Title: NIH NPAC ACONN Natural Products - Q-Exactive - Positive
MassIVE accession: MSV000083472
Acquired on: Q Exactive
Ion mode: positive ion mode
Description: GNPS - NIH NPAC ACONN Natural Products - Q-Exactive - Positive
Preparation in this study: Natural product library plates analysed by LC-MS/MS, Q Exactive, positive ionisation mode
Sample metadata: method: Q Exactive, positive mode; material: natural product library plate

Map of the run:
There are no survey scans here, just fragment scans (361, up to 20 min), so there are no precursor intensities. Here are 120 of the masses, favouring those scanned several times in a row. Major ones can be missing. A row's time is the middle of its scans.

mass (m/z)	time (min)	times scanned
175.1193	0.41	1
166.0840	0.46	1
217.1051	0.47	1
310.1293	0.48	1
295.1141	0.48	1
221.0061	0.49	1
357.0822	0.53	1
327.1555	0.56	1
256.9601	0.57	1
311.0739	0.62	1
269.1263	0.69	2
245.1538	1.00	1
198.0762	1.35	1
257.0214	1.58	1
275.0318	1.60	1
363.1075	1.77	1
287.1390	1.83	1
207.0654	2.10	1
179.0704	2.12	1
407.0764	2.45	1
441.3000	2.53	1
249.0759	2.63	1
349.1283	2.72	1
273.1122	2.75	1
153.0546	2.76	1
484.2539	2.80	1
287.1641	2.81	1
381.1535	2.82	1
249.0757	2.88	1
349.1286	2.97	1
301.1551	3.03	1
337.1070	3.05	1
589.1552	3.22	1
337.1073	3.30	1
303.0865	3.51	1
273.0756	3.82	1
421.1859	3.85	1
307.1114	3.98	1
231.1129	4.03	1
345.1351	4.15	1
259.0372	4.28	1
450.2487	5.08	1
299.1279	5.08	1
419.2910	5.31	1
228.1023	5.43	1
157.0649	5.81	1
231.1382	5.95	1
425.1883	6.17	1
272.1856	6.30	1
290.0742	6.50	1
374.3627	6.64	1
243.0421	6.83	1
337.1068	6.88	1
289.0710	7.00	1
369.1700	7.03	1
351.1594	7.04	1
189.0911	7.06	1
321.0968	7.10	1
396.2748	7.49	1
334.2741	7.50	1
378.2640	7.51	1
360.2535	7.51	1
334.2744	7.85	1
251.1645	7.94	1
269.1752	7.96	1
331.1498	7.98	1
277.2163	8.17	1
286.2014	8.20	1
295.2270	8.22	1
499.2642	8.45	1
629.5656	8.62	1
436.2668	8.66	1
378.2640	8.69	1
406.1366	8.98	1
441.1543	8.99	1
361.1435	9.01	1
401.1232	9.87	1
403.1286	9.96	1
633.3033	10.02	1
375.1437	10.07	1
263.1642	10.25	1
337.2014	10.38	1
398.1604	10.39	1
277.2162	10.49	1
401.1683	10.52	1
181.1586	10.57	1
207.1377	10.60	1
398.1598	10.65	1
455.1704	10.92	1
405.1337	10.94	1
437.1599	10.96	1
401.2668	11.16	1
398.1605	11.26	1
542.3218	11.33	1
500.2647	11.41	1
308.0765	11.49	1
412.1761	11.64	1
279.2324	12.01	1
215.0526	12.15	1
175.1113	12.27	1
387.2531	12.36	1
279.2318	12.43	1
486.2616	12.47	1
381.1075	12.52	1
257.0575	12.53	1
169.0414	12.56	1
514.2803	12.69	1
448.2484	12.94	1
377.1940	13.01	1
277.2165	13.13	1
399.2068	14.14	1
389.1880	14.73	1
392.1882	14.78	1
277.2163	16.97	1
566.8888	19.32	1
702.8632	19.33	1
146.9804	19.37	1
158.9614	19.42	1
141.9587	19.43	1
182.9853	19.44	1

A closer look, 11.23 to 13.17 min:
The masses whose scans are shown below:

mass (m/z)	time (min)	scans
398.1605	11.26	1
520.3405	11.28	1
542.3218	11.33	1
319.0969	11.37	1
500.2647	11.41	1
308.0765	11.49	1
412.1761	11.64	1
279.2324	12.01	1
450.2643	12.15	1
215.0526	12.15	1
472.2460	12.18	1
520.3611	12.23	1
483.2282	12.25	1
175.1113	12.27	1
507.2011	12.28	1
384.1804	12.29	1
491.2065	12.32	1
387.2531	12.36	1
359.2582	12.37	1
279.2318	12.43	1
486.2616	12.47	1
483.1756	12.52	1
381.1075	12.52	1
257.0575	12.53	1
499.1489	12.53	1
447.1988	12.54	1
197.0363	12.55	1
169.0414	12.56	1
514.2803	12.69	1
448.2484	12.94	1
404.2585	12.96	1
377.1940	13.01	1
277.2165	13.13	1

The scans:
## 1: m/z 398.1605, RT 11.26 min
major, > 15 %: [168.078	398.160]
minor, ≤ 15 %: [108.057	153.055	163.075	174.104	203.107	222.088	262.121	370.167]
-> Tentative composition C22H24NO6+.
Peak assignments: 398.160 C22H24NO6+ (precursor); 262.121 C15H18O4+•; 203.107 C13H15O2+ loss of C9H9NO4; 174.104 C12H14O+•; 168.078 C9H12O3+•; 163.075 C10H11O2+; 153.055 C8H9O3+; 108.057 C7H8O+•

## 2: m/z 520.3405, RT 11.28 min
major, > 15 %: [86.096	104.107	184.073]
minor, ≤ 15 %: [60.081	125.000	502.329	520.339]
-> Fragments are those of a lysophosphatidylcholine. Mass fits LPC 18:2, C26H50NO7P, as [M+H]+.
Peak assignments: 520.339 C26H51NO7P+ (precursor); 184.073 C5H15NO4P+; 125.000 C2H6O4P+; 104.107 C5H14NO+; 86.096 C5H12N+; 60.081 C3H10N+

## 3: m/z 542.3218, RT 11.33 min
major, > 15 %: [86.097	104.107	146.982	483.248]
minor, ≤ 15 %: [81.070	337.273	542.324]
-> Appears at about the same time as scan 2, and the two masses fit one molecule, C26H50NO7P, as [M+H]+ there and [M+Na]+ here. So this ion is probably C26H50NNaO7P+.
Peak assignments: 542.324 C26H50NNaO7P+ (precursor); 483.248 C23H41NaO7P+ loss of C3H9N; 146.982 C2H5NaO4P+; 104.107 C5H14NO+; 86.097 C5H12N+

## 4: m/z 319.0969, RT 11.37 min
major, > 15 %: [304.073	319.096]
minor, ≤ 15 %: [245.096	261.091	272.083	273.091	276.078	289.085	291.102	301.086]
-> Composition C20H15O4+; not identified further.
Peak assignments: 319.096 C20H15O4+ (precursor); 304.073 C19H12O4+•; 301.086 C20H13O3+ loss of H2O; 291.102 C19H15O3+ loss of CO; 276.078 C18H12O3+•; 273.091 C19H13O2+ loss of CH2O2; 261.091 C18H13O2+ loss of C2H2O2; 245.096 C18H13O+ loss of C2H2O3

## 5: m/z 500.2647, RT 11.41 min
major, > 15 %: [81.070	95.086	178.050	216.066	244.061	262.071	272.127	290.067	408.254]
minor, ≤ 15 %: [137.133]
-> C28H37NO7, [M+H]+: CC(C)=CCCC(C)=CCCC(C)=CCc1c(O)cc2c(c1O)CN(C(CCC(=O)O)C(=O)O)C2=O or an isomer (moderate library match).
Peak assignments: 408.254 C26H34NO3+ loss of C2H4O4; 290.067 C14H12NO6+; 272.127 C16H18NO3+; 262.071 C13H12NO5+; 244.061 C13H10NO4+; 216.066 C12H10NO3+; 178.050 C9H8NO3+; 137.133 C10H17+; 95.086 C7H11+; 81.070 C6H9+

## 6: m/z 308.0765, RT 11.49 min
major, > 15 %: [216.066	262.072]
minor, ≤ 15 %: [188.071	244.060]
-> Ion C14H14NO7+, likely [M+H]+ of C14H13NO7; structure open. Class: Carboxylic acids and derivatives.
Structure candidates for C14H13NO7 [M+H]+, most likely first: 0.13 O=C(O)CCC(C(=O)O)N1Cc2cc3c(cc2C1=O)OCO3 (in silico); 0.87 not listed
Peak assignments: 262.072 C13H12NO5+ loss of CH2O2; 244.060 C13H10NO4+ loss of CH2O2 + H2O; 216.066 C12H10NO3+ loss of C2H4O4; 188.071 C11H10NO2+ loss of C3H4O5

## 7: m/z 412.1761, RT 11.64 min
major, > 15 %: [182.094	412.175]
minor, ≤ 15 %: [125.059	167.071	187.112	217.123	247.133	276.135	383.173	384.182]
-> Ion C23H26NO6+, likely [M+H]+ of C23H25NO6; structure open.
Peak assignments: 412.175 C23H26NO6+ (precursor); 384.182 C22H26NO5+ loss of CO; 383.173 C22H25NO5+•; 276.135 C16H20O4+•; 247.133 C15H19O3+ loss of C8H7NO3; 217.123 C14H17O2+ loss of C9H9NO4; 187.112 C13H15O+; 182.094 C10H14O3+•; 167.071 C9H11O3+; 125.059 C7H9O2+

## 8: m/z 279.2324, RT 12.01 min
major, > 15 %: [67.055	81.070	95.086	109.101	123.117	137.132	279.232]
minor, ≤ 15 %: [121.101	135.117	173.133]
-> Composition C18H31O2+; not identified further. Class: Fatty Acyls.
Peak assignments: 279.232 C18H31O2+ (precursor); 137.132 C10H17+ loss of C8H14O2; 135.117 C10H15+ loss of C8H16O2; 123.117 C9H15+ loss of C9H16O2; 121.101 C9H13+ loss of C9H18O2; 109.101 C8H13+ loss of C10H18O2; 95.086 C7H11+ loss of C11H20O2; 81.070 C6H9+ loss of C12H22O2; 67.055 C5H7+

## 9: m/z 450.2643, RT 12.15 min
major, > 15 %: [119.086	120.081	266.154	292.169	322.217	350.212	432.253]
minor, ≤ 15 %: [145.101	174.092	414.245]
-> Composition C28H36NO4+; not identified further.
Peak assignments: 432.253 C28H34NO3+ loss of H2O; 350.212 C23H28NO2+ loss of C5H8O2; 322.217 C22H28NO+ loss of C6H8O3; 292.169 C20H22NO+ loss of C8H14O3; 266.154 C18H20NO+ loss of C10H16O3; 174.092 C11H12NO+; 145.101 C11H13+; 120.081 C8H10N+; 119.086 C9H11+

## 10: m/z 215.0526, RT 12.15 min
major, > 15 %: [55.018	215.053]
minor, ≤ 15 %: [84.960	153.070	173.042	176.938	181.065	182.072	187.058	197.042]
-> Tentative composition C13H11OS+.
Peak assignments: 215.053 C13H11OS+ (precursor); 197.042 C13H9S+ loss of H2O; 187.058 C12H11S+ loss of CO; 173.042 C11H9S+ loss of C2H2O; 153.070 C12H9+ loss of CH2OS; 55.018 C3H3O+ loss of C10H8S

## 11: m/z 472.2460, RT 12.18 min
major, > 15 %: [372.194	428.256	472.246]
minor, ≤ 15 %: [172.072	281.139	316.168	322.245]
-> Ion C28H35NNaO4+, likely [M+Na]+ of C28H35NO4; structure open. Another ion of the same compound would help confirm this.
Peak assignments: 472.246 C28H35NNaO4+ (precursor); 428.256 C27H35NNaO2+ loss of CO2; 372.194 C23H27NNaO2+ loss of C5H8O2; 316.168 C20H23NNaO+ loss of C8H12O3; 281.139 C16H20NNaO2+•; 172.072 C9H11NNaO+

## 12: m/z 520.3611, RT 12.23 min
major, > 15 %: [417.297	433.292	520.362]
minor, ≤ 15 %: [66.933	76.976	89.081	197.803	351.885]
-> Tentative composition C28H51NNaO6+.
Peak assignments: 520.362 C28H51NNaO6+ (precursor); 433.292 C24H42NaO5+ loss of C4H9NO; 417.297 C24H42NaO4+ loss of C4H9NO2

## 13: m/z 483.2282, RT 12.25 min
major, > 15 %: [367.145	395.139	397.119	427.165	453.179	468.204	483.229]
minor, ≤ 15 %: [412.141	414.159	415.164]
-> Precursor loses C4H8 to 427.165, C5H8 to 415.164. Formula: undetermined. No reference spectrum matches.

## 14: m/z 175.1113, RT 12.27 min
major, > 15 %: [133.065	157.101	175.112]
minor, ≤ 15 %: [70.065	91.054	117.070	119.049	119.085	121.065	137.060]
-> Precursor loses H2O to 157.101, C3H6 to 133.065, C4H8 to 119.049. Fragments with one fitting formula: 157.101 C12H13+, 121.065 C8H9O+, 119.085 C9H11+, 117.070 C9H9+, 91.054 C7H7+. Often a marker: 91.054 (benzyl or tropylium); isomers are possible. Formula: undetermined. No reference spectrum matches.

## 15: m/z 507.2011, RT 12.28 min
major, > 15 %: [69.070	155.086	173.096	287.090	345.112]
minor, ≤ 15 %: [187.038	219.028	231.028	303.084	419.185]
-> Tentative composition C29H31O8+.
Peak assignments: 419.185 C26H27O5+ loss of C3H4O3; 345.112 C22H17O4+ loss of C7H14O4; 231.028 C12H7O5+; 219.028 C11H7O5+; 173.096 C12H13O+; 155.086 C12H11+; 69.070 C5H9+

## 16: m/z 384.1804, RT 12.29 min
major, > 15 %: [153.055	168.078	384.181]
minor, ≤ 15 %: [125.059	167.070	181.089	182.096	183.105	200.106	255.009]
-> Tentative composition C22H26NO5+.
Peak assignments: 384.181 C22H26NO5+ (precursor); 200.106 C13H14NO+ loss of C9H12O4; 182.096 C13H12N+; 168.078 C9H12O3+•; 167.070 C9H11O3+; 153.055 C8H9O3+; 125.059 C7H9O2+

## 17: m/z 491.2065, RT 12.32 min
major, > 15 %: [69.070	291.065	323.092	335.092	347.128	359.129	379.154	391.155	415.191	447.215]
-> Tentative composition C29H31O7+.
Peak assignments: 415.191 C27H27O4+ loss of C2H4O3; 391.155 C24H23O5+ loss of C5H8O2; 379.154 C23H23O5+ loss of C6H8O2; 359.129 C23H19O4+ loss of C6H12O3; 347.128 C22H19O4+ loss of C7H12O3; 335.092 C20H15O5+ loss of C9H16O2; 323.092 C19H15O5+ loss of C10H16O2; 291.065 C18H11O4+; 69.070 C5H9+

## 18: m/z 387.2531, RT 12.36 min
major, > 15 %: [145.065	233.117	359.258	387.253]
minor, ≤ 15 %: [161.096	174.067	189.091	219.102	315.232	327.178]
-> Tentative composition C24H35O4+.
Structure candidates for C24H36O5 [M+H-H2O]+, most likely first: 0.25 Berkchaetoazaphilone C, CCCCCCCCCC(=O)CC1C2=COC(CC(C)O)=CC2=CC(=O)C1(C)O; 0.75 not listed
Peak assignments: 387.253 C24H35O4+ (precursor); 359.258 C23H35O3+ loss of CO; 315.232 C21H31O2+ loss of C3H4O2; 233.117 C14H17O3+ loss of C10H18O; 219.102 C13H15O3+ loss of C11H20O; 189.091 C12H13O2+ loss of C12H22O2; 161.096 C11H13O+; 145.065 C10H9O+

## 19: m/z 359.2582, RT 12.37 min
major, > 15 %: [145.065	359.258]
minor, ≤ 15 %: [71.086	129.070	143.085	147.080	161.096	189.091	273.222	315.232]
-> Composition C23H35O3+; not identified further.
Peak assignments: 359.258 C23H35O3+ (precursor); 315.232 C21H31O2+ loss of C2H4O; 273.222 C19H29O+ loss of C4H6O2; 189.091 C12H13O2+ loss of C11H22O; 161.096 C11H13O+ loss of C12H22O2; 147.080 C10H11O+; 145.065 C10H9O+; 143.085 C11H11+; 129.070 C10H9+; 71.086 C5H11+

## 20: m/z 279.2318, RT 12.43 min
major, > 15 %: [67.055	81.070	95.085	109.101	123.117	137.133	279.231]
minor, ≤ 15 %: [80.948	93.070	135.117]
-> Composition C18H31O2+; not identified further.
Peak assignments: 279.231 C18H31O2+ (precursor); 137.133 C10H17+ loss of C8H14O2; 135.117 C10H15+ loss of C8H16O2; 123.117 C9H15+ loss of C9H16O2; 109.101 C8H13+ loss of C10H18O2; 95.085 C7H11+ loss of C11H20O2; 93.070 C7H9+ loss of C11H22O2; 81.070 C6H9+ loss of C12H22O2; 67.055 C5H7+

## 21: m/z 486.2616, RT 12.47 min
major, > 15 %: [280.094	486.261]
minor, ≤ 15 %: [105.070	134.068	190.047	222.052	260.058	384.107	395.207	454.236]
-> Precursor loses CH4O to 454.236. Fragments with one fitting formula: 105.070 C8H9+. Formula: undetermined. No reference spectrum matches.

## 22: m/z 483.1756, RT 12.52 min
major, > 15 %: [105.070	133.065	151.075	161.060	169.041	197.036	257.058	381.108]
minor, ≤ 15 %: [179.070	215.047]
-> [M+Na]+ of C22H33ClO8; best candidate, uncertain: Chlorovaltrate K, CC(=O)OC1CC2C(COC(=O)CC(C)C)=COC(OC(=O)CC(C)C)C2C1(O)CCl. Class: Prenol lipids.
Structure candidates for C22H33ClO8 [M+Na]+, most likely first: 0.60 Chlorovaltrate K, CC(=O)OC1CC2C(COC(=O)CC(C)C)=COC(OC(=O)CC(C)C)C2C1(O)CCl; 0.03 CC(=O)OC1(CCl)C(O)CC2C(COC(=O)CC(C)C)=COC(OC(=O)CC(C)C)C21 (in silico); 0.37 not listed
Peak assignments: 381.108 C17H23ClNaO6+ loss of C5H10O2; 179.070 C10H11O3+; 169.041 C9H10ClO+; 161.060 C10H9O2+; 151.075 C9H11O2+; 133.065 C9H9O+; 105.070 C8H9+

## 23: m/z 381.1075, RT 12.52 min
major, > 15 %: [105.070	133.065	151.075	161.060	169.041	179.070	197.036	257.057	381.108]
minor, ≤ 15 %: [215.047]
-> Fragments with one fitting formula: 105.070 C8H9+. Candidate ion formulas, none certain: C16H23NaO7P+, score 0.15. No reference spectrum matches.

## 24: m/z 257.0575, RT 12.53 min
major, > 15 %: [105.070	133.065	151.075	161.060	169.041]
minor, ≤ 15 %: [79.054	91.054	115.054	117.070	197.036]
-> Tentative composition C12H14ClO4+.
Peak assignments: 197.036 C10H10ClO2+ loss of C2H4O2; 169.041 C9H10ClO+ loss of C3H4O3; 161.060 C10H9O2+ loss of C2H5ClO2; 151.075 C9H11O2+ loss of C3H3ClO2; 133.065 C9H9O+ loss of C3H5ClO3; 117.070 C9H9+ loss of C3H5ClO4; 115.054 C9H7+ loss of C3H7ClO4; 105.070 C8H9+ loss of C4H5ClO4; 91.054 C7H7+ loss of C5H7ClO4; 79.054 C6H7+ loss of C6H7ClO4

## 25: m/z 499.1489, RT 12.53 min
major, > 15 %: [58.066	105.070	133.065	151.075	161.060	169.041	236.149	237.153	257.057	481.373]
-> Elutes with scan 22, and together they fit one molecule, C22H33ClO8, as [M+Na]+ there and [M+K]+ here. Going by this scan only: Fragments with one fitting formula: 105.070 C8H9+, 58.066 C3H8N+. Formula: undetermined. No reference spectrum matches.

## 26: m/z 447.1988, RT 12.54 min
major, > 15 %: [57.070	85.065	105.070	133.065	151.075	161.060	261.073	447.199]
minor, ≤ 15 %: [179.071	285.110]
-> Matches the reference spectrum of Didrovaltrate. Formula C22H32O8, ion [M+Na]+, structure O=C(CC(C)C)OC1OC=C(COC(=O)CC(C)C)C2CC(OC(C)=O)C3(CO3)C12. Isomers are not excluded.
Peak assignments: 447.199 C22H32NaO8+ (precursor); 285.110 C15H18NaO4+ loss of C7H14O4; 261.073 C12H14NaO5+ loss of C10H18O3; 179.071 C10H11O3+; 161.060 C10H9O2+; 151.075 C9H11O2+; 133.065 C9H9O+; 105.070 C8H9+; 85.065 C5H9O+ (piece *C(=O)CC(C)C); 57.070 C4H9+ (piece *CC(C)C)

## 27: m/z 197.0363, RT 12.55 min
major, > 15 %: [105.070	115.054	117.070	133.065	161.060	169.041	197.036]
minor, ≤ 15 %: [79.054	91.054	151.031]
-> Composition C10H10ClO2+; not identified further.
Peak assignments: 197.036 C10H10ClO2+ (precursor); 169.041 C9H10ClO+ loss of CO; 161.060 C10H9O2+ loss of HCl; 151.031 C9H8Cl+ loss of CH2O2; 133.065 C9H9O+ loss of CHClO; 117.070 C9H9+ loss of CHClO2; 115.054 C9H7+ loss of CH3ClO2; 105.070 C8H9+ loss of C2HClO2; 91.054 C7H7+ loss of C3H3ClO2; 79.054 C6H7+ loss of C4H3ClO2

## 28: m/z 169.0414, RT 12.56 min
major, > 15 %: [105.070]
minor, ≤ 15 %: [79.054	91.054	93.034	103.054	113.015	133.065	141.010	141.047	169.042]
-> Tentative composition C9H10ClO+.
Peak assignments: 169.042 C9H10ClO+ (precursor); 141.047 C8H10Cl+ loss of CO; 133.065 C9H9O+ loss of HCl; 113.015 C6H6Cl+ loss of C3H4O; 105.070 C8H9+ loss of CHClO; 103.054 C8H7+ loss of CH3ClO; 93.034 C6H5O+ loss of C3H5Cl; 91.054 C7H7+ loss of C2H3ClO; 79.054 C6H7+ loss of C3H3ClO

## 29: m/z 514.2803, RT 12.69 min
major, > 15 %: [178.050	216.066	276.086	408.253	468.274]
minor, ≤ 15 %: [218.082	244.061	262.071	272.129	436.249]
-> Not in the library, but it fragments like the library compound (CC(C)=CCCC(C)=CCCC(C)=CCc1c(O)cc2c(c1O)CN(C(CCC(=O)O)C(=O)O)C2=O) offset by +14.0157 = +CH2. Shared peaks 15, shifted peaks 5. Ion C29H40NO7+, neutral C29H39NO7. Treat the relationship as a lead only.
Peak assignments: 468.274 C28H38NO5+ loss of CH2O2; 436.249 C27H34NO4+ loss of C2H6O3; 408.253 C26H34NO3+ loss of C3H6O4; 276.086 C14H14NO5+; 272.129 C16H18NO3+; 262.071 C13H12NO5+; 244.061 C13H10NO4+; 218.082 C12H12NO3+; 216.066 C12H10NO3+; 178.050 C9H8NO3+

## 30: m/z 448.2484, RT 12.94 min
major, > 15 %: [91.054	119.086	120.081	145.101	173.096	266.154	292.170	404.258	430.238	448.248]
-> Composition C28H34NO4+; not identified further.
Peak assignments: 448.248 C28H34NO4+ (precursor); 430.238 C28H32NO3+ loss of H2O; 404.258 C27H34NO2+ loss of CO2; 292.170 C20H22NO+ loss of C8H12O3; 266.154 C18H20NO+ loss of C10H14O3; 173.096 C12H13O+; 145.101 C11H13+; 120.081 C8H10N+; 119.086 C9H11+; 91.054 C7H7+

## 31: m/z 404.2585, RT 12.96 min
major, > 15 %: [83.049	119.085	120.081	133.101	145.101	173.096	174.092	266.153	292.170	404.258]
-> Composition C27H34NO2+; not identified further.
Peak assignments: 404.258 C27H34NO2+ (precursor); 292.170 C20H22NO+ loss of C7H12O; 266.153 C18H20NO+ loss of C9H14O; 174.092 C11H12NO+; 173.096 C12H13O+; 145.101 C11H13+; 133.101 C10H13+; 120.081 C8H10N+; 119.085 C9H11+; 83.049 C5H7O+

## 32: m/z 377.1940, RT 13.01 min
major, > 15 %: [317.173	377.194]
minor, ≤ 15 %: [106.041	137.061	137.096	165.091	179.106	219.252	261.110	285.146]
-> Precursor loses C2H4O2 to 317.173. Fragments with one fitting formula: 137.096 C9H13O+. Candidate ion formulas, none certain: C19H30NaO6+, score 0.21. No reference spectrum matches.

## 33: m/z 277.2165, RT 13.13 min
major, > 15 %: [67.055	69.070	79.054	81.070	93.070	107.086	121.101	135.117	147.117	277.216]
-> Composition C18H29O2+; not identified further.
Peak assignments: 277.216 C18H29O2+ (precursor); 147.117 C11H15+ loss of C7H14O2; 135.117 C10H15+ loss of C8H14O2; 121.101 C9H13+ loss of C9H16O2; 107.086 C8H11+ loss of C10H18O2; 93.070 C7H9+ loss of C11H20O2; 81.070 C6H9+ loss of C12H20O2; 79.054 C6H7+ loss of C12H22O2; 69.070 C5H9+; 67.055 C5H7+

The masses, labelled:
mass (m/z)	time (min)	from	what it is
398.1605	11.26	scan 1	tentatively C22H24NO6+
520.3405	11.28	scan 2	LPC 18:2, C26H50NO7P [M+H]+
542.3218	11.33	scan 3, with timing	probably [M+Na]+ of the molecule that gives 520.3405 (LPC 18:2)
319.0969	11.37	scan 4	C20H15O4+
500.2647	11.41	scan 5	tentatively CC(C)=CCCC(C)=CCCC(C)=CCc1c(O)cc2c(c1O)CN(C(CCC(=O)O)C(=O)O)C2=O or an isomer, C28H37NO7 [M+H]+
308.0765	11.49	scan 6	probably C14H13NO7 [M+H]+
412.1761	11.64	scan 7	probably C23H25NO6 [M+H]+
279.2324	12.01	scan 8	C18H31O2+
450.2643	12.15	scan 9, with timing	probably [M+H]+ of the molecule that gives 472.2460 (C28H35NO4)
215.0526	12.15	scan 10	tentatively C13H11OS+
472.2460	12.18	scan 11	probably C28H35NO4 [M+Na]+
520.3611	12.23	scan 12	tentatively C28H51NNaO6+
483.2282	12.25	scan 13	unassigned
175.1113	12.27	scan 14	unassigned
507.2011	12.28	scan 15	tentatively C29H31O8+
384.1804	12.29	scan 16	tentatively C22H26NO5+
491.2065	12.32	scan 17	tentatively C29H31O7+
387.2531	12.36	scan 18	tentatively C24H35O4+
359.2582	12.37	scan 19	C23H35O3+
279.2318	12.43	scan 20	C18H31O2+
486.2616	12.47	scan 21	unassigned
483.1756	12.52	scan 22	tentatively Chlorovaltrate K, C22H33ClO8 [M+Na]+
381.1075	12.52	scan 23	unassigned
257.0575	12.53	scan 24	tentatively C12H14ClO4+
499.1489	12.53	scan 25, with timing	probably [M+K]+ of the molecule that gives 483.1756 (tentatively Chlorovaltrate K)
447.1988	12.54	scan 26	putatively Didrovaltrate, C22H32O8 [M+Na]+
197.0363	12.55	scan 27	C10H10ClO2+
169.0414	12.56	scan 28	tentatively C9H10ClO+
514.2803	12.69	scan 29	C29H40NO7+
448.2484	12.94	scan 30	C28H34NO4+
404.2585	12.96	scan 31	C27H34NO2+
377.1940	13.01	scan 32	unassigned
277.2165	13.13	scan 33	C18H29O2+

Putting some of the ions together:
- At 11.28 min, 2 masses probably come from one molecule, LPC 18:2 (C26H50NO7P): 520.3405 [M+H]+ and 542.3218 [M+Na]+.
- At 12.18 min, 2 masses probably come from one molecule, C28H35NO4: 472.2460 [M+Na]+ and 450.2643 [M+H]+.
- At 12.52 min, 2 masses probably come from one molecule, tentatively Chlorovaltrate K (C22H33ClO8): 483.1756 [M+Na]+ and 499.1489 [M+K]+.